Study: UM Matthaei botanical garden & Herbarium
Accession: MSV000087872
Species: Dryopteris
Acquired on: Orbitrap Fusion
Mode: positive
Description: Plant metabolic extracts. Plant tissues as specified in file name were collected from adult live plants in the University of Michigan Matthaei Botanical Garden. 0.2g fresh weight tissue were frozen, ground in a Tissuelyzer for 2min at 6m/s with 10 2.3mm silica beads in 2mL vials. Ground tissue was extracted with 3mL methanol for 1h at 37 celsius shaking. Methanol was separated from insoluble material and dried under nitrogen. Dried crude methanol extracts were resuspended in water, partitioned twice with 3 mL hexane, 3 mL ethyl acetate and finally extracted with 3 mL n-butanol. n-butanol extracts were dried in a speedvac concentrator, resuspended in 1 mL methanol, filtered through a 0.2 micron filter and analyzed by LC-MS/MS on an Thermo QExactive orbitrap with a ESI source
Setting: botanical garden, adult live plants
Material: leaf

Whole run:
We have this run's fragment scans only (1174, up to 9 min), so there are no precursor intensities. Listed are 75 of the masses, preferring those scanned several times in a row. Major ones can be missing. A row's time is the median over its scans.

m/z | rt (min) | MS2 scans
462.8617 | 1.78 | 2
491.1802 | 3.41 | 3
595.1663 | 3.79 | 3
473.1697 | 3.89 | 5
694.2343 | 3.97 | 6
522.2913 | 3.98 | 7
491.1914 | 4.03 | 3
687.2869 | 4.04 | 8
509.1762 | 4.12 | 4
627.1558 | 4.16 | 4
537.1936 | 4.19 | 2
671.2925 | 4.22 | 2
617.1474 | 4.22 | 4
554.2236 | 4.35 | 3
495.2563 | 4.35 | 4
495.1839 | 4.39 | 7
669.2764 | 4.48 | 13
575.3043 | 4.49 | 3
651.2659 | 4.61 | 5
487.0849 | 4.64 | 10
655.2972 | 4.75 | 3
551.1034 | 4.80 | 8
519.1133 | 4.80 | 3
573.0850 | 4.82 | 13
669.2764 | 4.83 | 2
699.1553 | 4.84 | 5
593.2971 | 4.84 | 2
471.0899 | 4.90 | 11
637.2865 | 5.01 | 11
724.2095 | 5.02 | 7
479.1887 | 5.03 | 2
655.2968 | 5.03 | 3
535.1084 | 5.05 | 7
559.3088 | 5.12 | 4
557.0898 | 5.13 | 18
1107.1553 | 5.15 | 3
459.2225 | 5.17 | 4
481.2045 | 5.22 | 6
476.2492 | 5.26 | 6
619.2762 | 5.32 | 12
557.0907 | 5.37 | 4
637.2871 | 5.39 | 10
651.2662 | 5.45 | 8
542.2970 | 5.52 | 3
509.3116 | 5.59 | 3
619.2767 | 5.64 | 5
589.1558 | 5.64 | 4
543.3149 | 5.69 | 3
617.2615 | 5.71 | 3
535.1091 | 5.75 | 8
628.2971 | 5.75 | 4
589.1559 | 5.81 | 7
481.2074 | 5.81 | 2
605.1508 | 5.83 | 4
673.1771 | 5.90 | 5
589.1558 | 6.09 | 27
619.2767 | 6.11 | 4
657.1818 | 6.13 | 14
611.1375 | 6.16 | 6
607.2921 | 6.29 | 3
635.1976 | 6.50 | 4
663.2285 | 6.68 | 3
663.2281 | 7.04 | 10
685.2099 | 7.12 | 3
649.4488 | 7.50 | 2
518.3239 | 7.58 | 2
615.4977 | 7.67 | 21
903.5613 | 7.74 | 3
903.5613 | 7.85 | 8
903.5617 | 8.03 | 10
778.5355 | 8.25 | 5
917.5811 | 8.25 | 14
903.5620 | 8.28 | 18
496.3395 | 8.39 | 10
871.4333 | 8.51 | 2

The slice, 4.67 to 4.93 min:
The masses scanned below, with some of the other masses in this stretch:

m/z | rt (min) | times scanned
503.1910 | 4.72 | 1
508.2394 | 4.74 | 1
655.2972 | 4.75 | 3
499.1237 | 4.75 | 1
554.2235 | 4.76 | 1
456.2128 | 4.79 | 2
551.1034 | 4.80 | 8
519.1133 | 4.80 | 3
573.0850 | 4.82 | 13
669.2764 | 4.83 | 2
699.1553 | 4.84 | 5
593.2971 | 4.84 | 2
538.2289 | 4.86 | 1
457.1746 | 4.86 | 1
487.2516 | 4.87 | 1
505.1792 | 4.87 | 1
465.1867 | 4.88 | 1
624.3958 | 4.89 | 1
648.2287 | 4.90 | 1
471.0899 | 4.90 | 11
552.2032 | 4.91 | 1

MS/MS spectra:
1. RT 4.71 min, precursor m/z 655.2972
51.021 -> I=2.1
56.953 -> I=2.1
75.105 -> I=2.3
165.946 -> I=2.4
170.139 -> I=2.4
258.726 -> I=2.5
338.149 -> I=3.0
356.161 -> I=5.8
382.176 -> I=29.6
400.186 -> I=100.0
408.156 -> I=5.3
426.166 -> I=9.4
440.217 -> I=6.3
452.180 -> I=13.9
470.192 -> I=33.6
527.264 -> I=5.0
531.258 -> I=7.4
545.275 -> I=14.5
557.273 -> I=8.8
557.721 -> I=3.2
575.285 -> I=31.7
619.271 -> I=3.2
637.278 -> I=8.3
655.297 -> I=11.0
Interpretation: Ion formula probably C32H47O14+. A better scan would help confirm this.

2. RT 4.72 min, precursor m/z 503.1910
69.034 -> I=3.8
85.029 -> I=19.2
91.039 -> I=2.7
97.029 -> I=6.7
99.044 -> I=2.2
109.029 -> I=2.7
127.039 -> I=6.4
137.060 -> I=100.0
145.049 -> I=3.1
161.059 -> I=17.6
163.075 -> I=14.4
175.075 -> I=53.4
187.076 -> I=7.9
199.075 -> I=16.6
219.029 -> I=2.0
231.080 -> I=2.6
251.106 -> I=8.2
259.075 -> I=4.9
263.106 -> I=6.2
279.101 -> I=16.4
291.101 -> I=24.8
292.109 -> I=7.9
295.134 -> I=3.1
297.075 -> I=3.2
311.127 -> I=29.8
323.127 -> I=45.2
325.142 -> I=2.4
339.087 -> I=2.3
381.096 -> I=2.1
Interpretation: Composition C26H31O10+; not identified further.
Annotated peaks: 85.029 = C4H5O2+; 97.029 = C5H5O2+; 127.039 = C6H7O3+; 137.060 = C8H9O2+; 161.059 = C10H9O2+; 163.075 = C10H11O2+; 175.075 = C11H11O2+; 187.076 = C12H11O2+; 199.075 = C13H11O2+; 251.106 = C17H15O2+; 259.075 = C18H11O2+; 263.106 = C18H15O2+; 279.101 = C18H15O3+; 291.101 = C19H15O3+; 311.127 = C19H19O4+; 323.127 = C20H19O4+

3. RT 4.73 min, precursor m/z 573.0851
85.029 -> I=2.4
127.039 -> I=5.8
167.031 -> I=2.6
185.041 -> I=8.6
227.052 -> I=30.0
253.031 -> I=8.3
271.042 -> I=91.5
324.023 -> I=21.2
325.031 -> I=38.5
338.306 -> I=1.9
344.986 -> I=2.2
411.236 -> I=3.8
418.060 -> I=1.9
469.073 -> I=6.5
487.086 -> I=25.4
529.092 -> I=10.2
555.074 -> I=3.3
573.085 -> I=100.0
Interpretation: Tentatively Quercetin 3-O-malonylglucoside, O=C(O)CC(=O)OCC1OC(Oc2c(-c3ccc(O)c(O)c3)oc3cc(O)cc(O)c3c2=O)C(O)C(O)C1O or a related isomer (C24H22O15, [M+Na]+). Likely class: Flavonoids.
Annotated peaks: 127.039 = C6H7O3+; 227.052 = C8H12NaO6+; 253.031 = C9H10NaO7+; 271.042 = C9H12NaO8+; 324.023 = C15H9NaO7+•; 325.031 = C15H10NaO7+; 469.073 = C21H18NaO11+; 573.085 = precursor

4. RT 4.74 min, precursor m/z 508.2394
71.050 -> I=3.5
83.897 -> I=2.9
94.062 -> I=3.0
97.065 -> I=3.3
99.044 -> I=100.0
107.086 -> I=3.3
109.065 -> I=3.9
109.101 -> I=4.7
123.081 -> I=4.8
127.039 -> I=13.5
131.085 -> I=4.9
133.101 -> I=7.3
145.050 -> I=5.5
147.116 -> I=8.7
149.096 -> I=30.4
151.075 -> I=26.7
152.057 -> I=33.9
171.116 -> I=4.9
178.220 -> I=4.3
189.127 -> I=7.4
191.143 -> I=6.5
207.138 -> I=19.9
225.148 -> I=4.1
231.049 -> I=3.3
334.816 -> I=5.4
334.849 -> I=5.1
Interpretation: Likely formula C22H34O12 ([M+NH4]+, ion C22H38NO12+).
Annotated peaks: 99.044 = C5H7O2+; 109.101 = C8H13+; 123.081 = C8H11O+; 127.039 = C6H7O3+; 131.085 = C10H11+; 133.101 = C10H13+; 145.050 = C6H9O4+; 147.116 = C11H15+; 149.096 = C10H13O+; 151.075 = C9H11O2+; 171.116 = C13H15+; 189.127 = C13H17O+; 191.143 = C13H19O+; 207.138 = C13H19O2+; 225.148 = C13H21O3+

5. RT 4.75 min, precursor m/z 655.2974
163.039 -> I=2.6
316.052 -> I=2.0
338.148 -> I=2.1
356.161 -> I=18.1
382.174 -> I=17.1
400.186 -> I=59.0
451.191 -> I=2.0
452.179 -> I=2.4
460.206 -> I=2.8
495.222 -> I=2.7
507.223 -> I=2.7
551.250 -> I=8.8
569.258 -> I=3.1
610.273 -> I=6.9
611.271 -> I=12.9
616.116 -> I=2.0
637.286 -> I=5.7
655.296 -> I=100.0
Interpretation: Ion formula probably C32H47O14+. A better scan would help confirm this.
Annotated peaks: 163.039 = C9H7O3+; 356.161 = C21H24O5+•; 400.186 = C23H28O6+•; 495.222 = C25H35O10+; 507.223 = C26H35O10+; 551.250 = C28H39O11+; 569.258 = C28H41O12+; 611.271 = C30H43O13+; 637.286 = C32H45O13+; 655.296 = precursor

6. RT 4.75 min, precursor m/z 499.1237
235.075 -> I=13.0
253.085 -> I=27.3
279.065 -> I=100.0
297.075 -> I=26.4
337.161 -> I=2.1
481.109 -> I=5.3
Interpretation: Composition C25H23O11+; not identified further.
Annotated peaks: 235.075 = C16H11O2+; 253.085 = C16H13O3+; 279.065 = C17H11O4+; 297.075 = C17H13O5+

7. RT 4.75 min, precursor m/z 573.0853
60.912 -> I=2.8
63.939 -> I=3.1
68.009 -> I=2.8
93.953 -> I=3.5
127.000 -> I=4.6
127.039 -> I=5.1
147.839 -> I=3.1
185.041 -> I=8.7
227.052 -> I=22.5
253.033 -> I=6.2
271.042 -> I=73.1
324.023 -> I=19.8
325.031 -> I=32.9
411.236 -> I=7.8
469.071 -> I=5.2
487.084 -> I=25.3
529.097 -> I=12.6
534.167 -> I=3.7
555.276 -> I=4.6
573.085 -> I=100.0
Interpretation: Tentatively Quercetin 3-O-malonylglucoside, O=C(O)CC(=O)OCC1OC(Oc2c(-c3ccc(O)c(O)c3)oc3cc(O)cc(O)c3c2=O)C(O)C(O)C1O or a related isomer (C24H22O15, [M+Na]+). Likely class: Flavonoids.
Annotated peaks: 127.000 = C3H4NaO4+; 127.039 = C6H7O3+; 185.041 = C6H10NaO5+; 227.052 = C8H12NaO6+; 253.033 = C9H10NaO7+; 271.042 = C9H12NaO8+; 324.023 = C15H9NaO7+•; 325.031 = C15H10NaO7+; 487.084 = C21H20NaO12+; 529.097 = C23H22NaO13+; 573.085 = precursor

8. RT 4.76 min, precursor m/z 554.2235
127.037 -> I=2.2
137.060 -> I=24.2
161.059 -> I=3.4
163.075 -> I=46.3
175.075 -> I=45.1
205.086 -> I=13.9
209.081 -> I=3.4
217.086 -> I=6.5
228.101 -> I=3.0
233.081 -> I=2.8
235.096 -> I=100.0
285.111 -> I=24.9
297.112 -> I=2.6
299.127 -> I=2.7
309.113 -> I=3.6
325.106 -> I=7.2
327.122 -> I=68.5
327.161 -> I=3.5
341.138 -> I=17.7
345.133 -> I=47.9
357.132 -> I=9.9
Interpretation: Likely formula C26H32O12 ([M+NH4]+, ion C26H36NO12+).
Annotated peaks: 137.060 = C8H9O2+; 163.075 = C10H11O2+; 175.075 = C11H11O2+; 205.086 = C12H13O3+; 217.086 = C13H13O3+; 235.096 = C13H15O4+; 285.111 = C17H17O4+; 327.122 = C19H19O5+; 341.138 = C20H21O5+; 345.133 = C19H21O6+; 357.132 = C20H21O6+
Possible structures for C26H32O12 [M+NH4]+ (probability): COc1cc(C2Oc3c(OC)cc(CCC(=O)O)cc3C2COC2OC(CO)C(O)C(O)C2O)ccc1O (in silico): 8%; 1-Hydroxypinoresinol 1-O-glucoside, COc1cc(C2OCC3(OC4OC(CO)C(O)C(O)C4O)C(c4ccc(O)c(OC)c4)OCC23)ccc1O: 6%; other: 86%

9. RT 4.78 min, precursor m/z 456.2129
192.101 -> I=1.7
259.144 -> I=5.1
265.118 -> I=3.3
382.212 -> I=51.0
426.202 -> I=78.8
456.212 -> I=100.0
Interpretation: Ion formula probably C24H30N3O6+. A better scan would help confirm this.
Annotated peaks: 259.144 = C15H19N2O2+; 265.118 = C13H17N2O4+; 382.212 = C22H28N3O3+; 426.202 = C23H28N3O5+; 456.212 = precursor

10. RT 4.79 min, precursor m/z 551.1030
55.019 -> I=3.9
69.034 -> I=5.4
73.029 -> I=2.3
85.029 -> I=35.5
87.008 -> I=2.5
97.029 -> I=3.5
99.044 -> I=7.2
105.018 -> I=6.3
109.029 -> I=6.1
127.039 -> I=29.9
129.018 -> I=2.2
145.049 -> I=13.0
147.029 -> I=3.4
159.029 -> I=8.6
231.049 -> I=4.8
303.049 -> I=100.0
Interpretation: Appears at about the same time as scan 3, and together they fit one molecule, C24H22O15, as [M+Na]+ there and [M+H]+ here. [M+H]+, C24H22O15, O=C(O)CC(=O)OCC1OC(Oc2c(-c3ccc(O)c(O)c3)oc3cc(O)cc(O)c3c2=O)C(O)C(O)C1O, Quercetin 3-O-malonylglucoside [level 2] A positional isomer or stereoisomer could give the same spectrum. Class: Flavonoids.
Annotated peaks: 55.019 = C3H3O+; 69.034 = C4H5O+; 73.029 = C3H5O2+; 85.029 = C4H5O2+; 87.008 = C3H3O3+; 97.029 = C5H5O2+; 99.044 = C5H7O2+; 105.018 = C3H5O4+; 109.029 = C6H5O2+; 127.039 = C6H7O3+; 129.018 = C5H5O4+; 145.049 = C6H9O4+; 147.029 = C5H7O5+; 159.029 = C6H7O5+; 231.049 = C9H11O7+; 303.049 = C15H11O7+

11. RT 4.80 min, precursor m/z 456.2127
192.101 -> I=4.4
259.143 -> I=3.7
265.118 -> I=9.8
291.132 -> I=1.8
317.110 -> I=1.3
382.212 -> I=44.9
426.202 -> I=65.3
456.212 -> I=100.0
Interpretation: Ion formula probably C24H30N3O6+. A better scan would help confirm this.
Annotated peaks: 192.101 = C11H14NO2+; 259.143 = C15H19N2O2+; 265.118 = C13H17N2O4+; 382.212 = C22H28N3O3+; 426.202 = C23H28N3O5+; 456.212 = precursor

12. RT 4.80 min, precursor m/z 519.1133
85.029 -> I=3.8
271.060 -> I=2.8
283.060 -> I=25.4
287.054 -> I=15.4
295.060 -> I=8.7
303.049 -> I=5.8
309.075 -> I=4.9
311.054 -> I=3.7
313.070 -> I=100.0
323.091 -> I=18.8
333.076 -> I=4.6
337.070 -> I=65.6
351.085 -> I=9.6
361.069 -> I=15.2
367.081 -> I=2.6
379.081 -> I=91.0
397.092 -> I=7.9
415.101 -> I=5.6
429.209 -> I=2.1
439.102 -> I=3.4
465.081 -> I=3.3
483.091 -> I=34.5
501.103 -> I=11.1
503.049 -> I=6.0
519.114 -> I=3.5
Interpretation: Likely formula C24H22O13 ([M+H]+, ion C24H23O13+).
Annotated peaks: 283.060 = C16H11O5+; 287.054 = C15H11O6+; 295.060 = C17H11O5+; 309.075 = C18H13O5+; 313.070 = C17H13O6+; 323.091 = C19H15O5+; 333.076 = C20H13O5+; 337.070 = C19H13O6+; 351.085 = C20H15O6+; 361.069 = C21H13O6+; 379.081 = C21H15O7+; 397.092 = C21H17O8+; 415.101 = C21H19O9+; 483.091 = C24H19O11+; 501.103 = C24H21O12+; 519.114 = precursor

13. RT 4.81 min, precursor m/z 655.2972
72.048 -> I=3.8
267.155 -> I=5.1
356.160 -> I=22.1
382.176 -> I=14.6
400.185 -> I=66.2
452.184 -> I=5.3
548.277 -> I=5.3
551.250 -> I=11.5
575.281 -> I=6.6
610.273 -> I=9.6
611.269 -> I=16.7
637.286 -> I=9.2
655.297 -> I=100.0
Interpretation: Ion formula probably C32H47O14+. A better scan would help confirm this.

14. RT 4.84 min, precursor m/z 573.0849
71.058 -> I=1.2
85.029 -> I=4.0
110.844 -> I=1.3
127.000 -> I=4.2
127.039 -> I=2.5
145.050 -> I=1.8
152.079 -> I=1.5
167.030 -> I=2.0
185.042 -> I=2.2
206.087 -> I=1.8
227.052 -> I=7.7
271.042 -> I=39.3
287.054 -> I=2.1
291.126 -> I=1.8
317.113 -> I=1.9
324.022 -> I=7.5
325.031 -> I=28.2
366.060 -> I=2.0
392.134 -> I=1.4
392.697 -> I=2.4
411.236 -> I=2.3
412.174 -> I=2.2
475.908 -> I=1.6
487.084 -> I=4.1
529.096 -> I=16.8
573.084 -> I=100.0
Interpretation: Appears at about the same time as scan 10, and together they fit one molecule, C24H22O15, as [M+H]+ there and [M+Na]+ here. Tentatively Quercetin 3-O-malonylglucoside, O=C(O)CC(=O)OCC1OC(Oc2c(-c3ccc(O)c(O)c3)oc3cc(O)cc(O)c3c2=O)C(O)C(O)C1O or a related isomer (C24H22O15, [M+Na]+). Likely class: Flavonoids.
Annotated peaks: 85.029 = C4H5O2+; 127.000 = C3H4NaO4+; 127.039 = C6H7O3+; 145.050 = C6H9O4+; 185.042 = C6H10NaO5+; 227.052 = C8H12NaO6+; 271.042 = C9H12NaO8+; 325.031 = C15H10NaO7+; 487.084 = C21H20NaO12+; 529.096 = C23H22NaO13+; 573.084 = precursor

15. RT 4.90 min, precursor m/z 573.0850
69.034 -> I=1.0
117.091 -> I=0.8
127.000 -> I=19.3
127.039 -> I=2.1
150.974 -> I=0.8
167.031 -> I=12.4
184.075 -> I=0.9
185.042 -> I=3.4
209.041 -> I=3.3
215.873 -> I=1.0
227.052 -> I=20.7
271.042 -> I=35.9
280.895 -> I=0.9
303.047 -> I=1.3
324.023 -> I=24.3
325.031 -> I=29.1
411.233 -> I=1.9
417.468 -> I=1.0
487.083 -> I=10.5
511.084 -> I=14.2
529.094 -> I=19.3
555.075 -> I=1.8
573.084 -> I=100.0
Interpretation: Elutes with scan 10, and together they fit one molecule, C24H22O15, as [M+H]+ there and [M+Na]+ here. Tentatively Quercetin 3-O-malonylglucoside, O=C(O)CC(=O)OCC1OC(Oc2c(-c3ccc(O)c(O)c3)oc3cc(O)cc(O)c3c2=O)C(O)C(O)C1O or a related isomer (C24H22O15, [M+Na]+). Likely class: Flavonoids.
Annotated peaks: 127.000 = C3H4NaO4+; 127.039 = C6H7O3+; 167.031 = C6H8NaO4+; 185.042 = C6H10NaO5+; 209.041 = C8H10NaO5+; 227.052 = C8H12NaO6+; 271.042 = C9H12NaO8+; 324.023 = C15H9NaO7+•; 325.031 = C15H10NaO7+; 487.083 = C21H20NaO12+; 511.084 = C23H20NaO12+; 529.094 = C23H22NaO13+; 555.075 = C24H20NaO14+; 573.084 = precursor

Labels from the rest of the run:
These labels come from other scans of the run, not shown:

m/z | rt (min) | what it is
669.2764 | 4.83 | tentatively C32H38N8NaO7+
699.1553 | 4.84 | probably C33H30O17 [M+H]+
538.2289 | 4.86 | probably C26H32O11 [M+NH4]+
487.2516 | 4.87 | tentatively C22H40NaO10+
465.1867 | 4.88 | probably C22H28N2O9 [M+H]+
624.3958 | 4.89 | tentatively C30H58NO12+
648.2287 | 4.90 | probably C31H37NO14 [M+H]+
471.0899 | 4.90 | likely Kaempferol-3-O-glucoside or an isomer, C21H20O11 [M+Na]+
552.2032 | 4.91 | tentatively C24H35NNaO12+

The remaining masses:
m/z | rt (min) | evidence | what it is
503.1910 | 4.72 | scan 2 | C26H31O10+
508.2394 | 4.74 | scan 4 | probably C22H34O12 [M+NH4]+
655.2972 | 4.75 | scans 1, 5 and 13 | tentatively C32H47O14+
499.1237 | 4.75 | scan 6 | C25H23O11+
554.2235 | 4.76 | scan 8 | probably C26H32O12 [M+NH4]+
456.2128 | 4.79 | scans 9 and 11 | tentatively C24H30N3O6+
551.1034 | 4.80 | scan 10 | putatively Quercetin 3-O-malonylglucoside or an isomer, C24H22O15 [M+H]+
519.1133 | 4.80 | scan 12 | probably C24H22O13 [M+H]+
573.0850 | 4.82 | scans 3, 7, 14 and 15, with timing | probably [M+Na]+ of the molecule that gives 551.1034 (putatively Quercetin 3-O-malonylglucoside or an isomer)
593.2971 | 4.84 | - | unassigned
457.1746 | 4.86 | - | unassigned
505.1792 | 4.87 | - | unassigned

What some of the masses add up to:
- At 4.80 min, 2 masses probably come from one molecule, putatively Quercetin 3-O-malonylglucoside or an isomer (C24H22O15): 551.1034 [M+H]+ and 573.0850 [M+Na]+.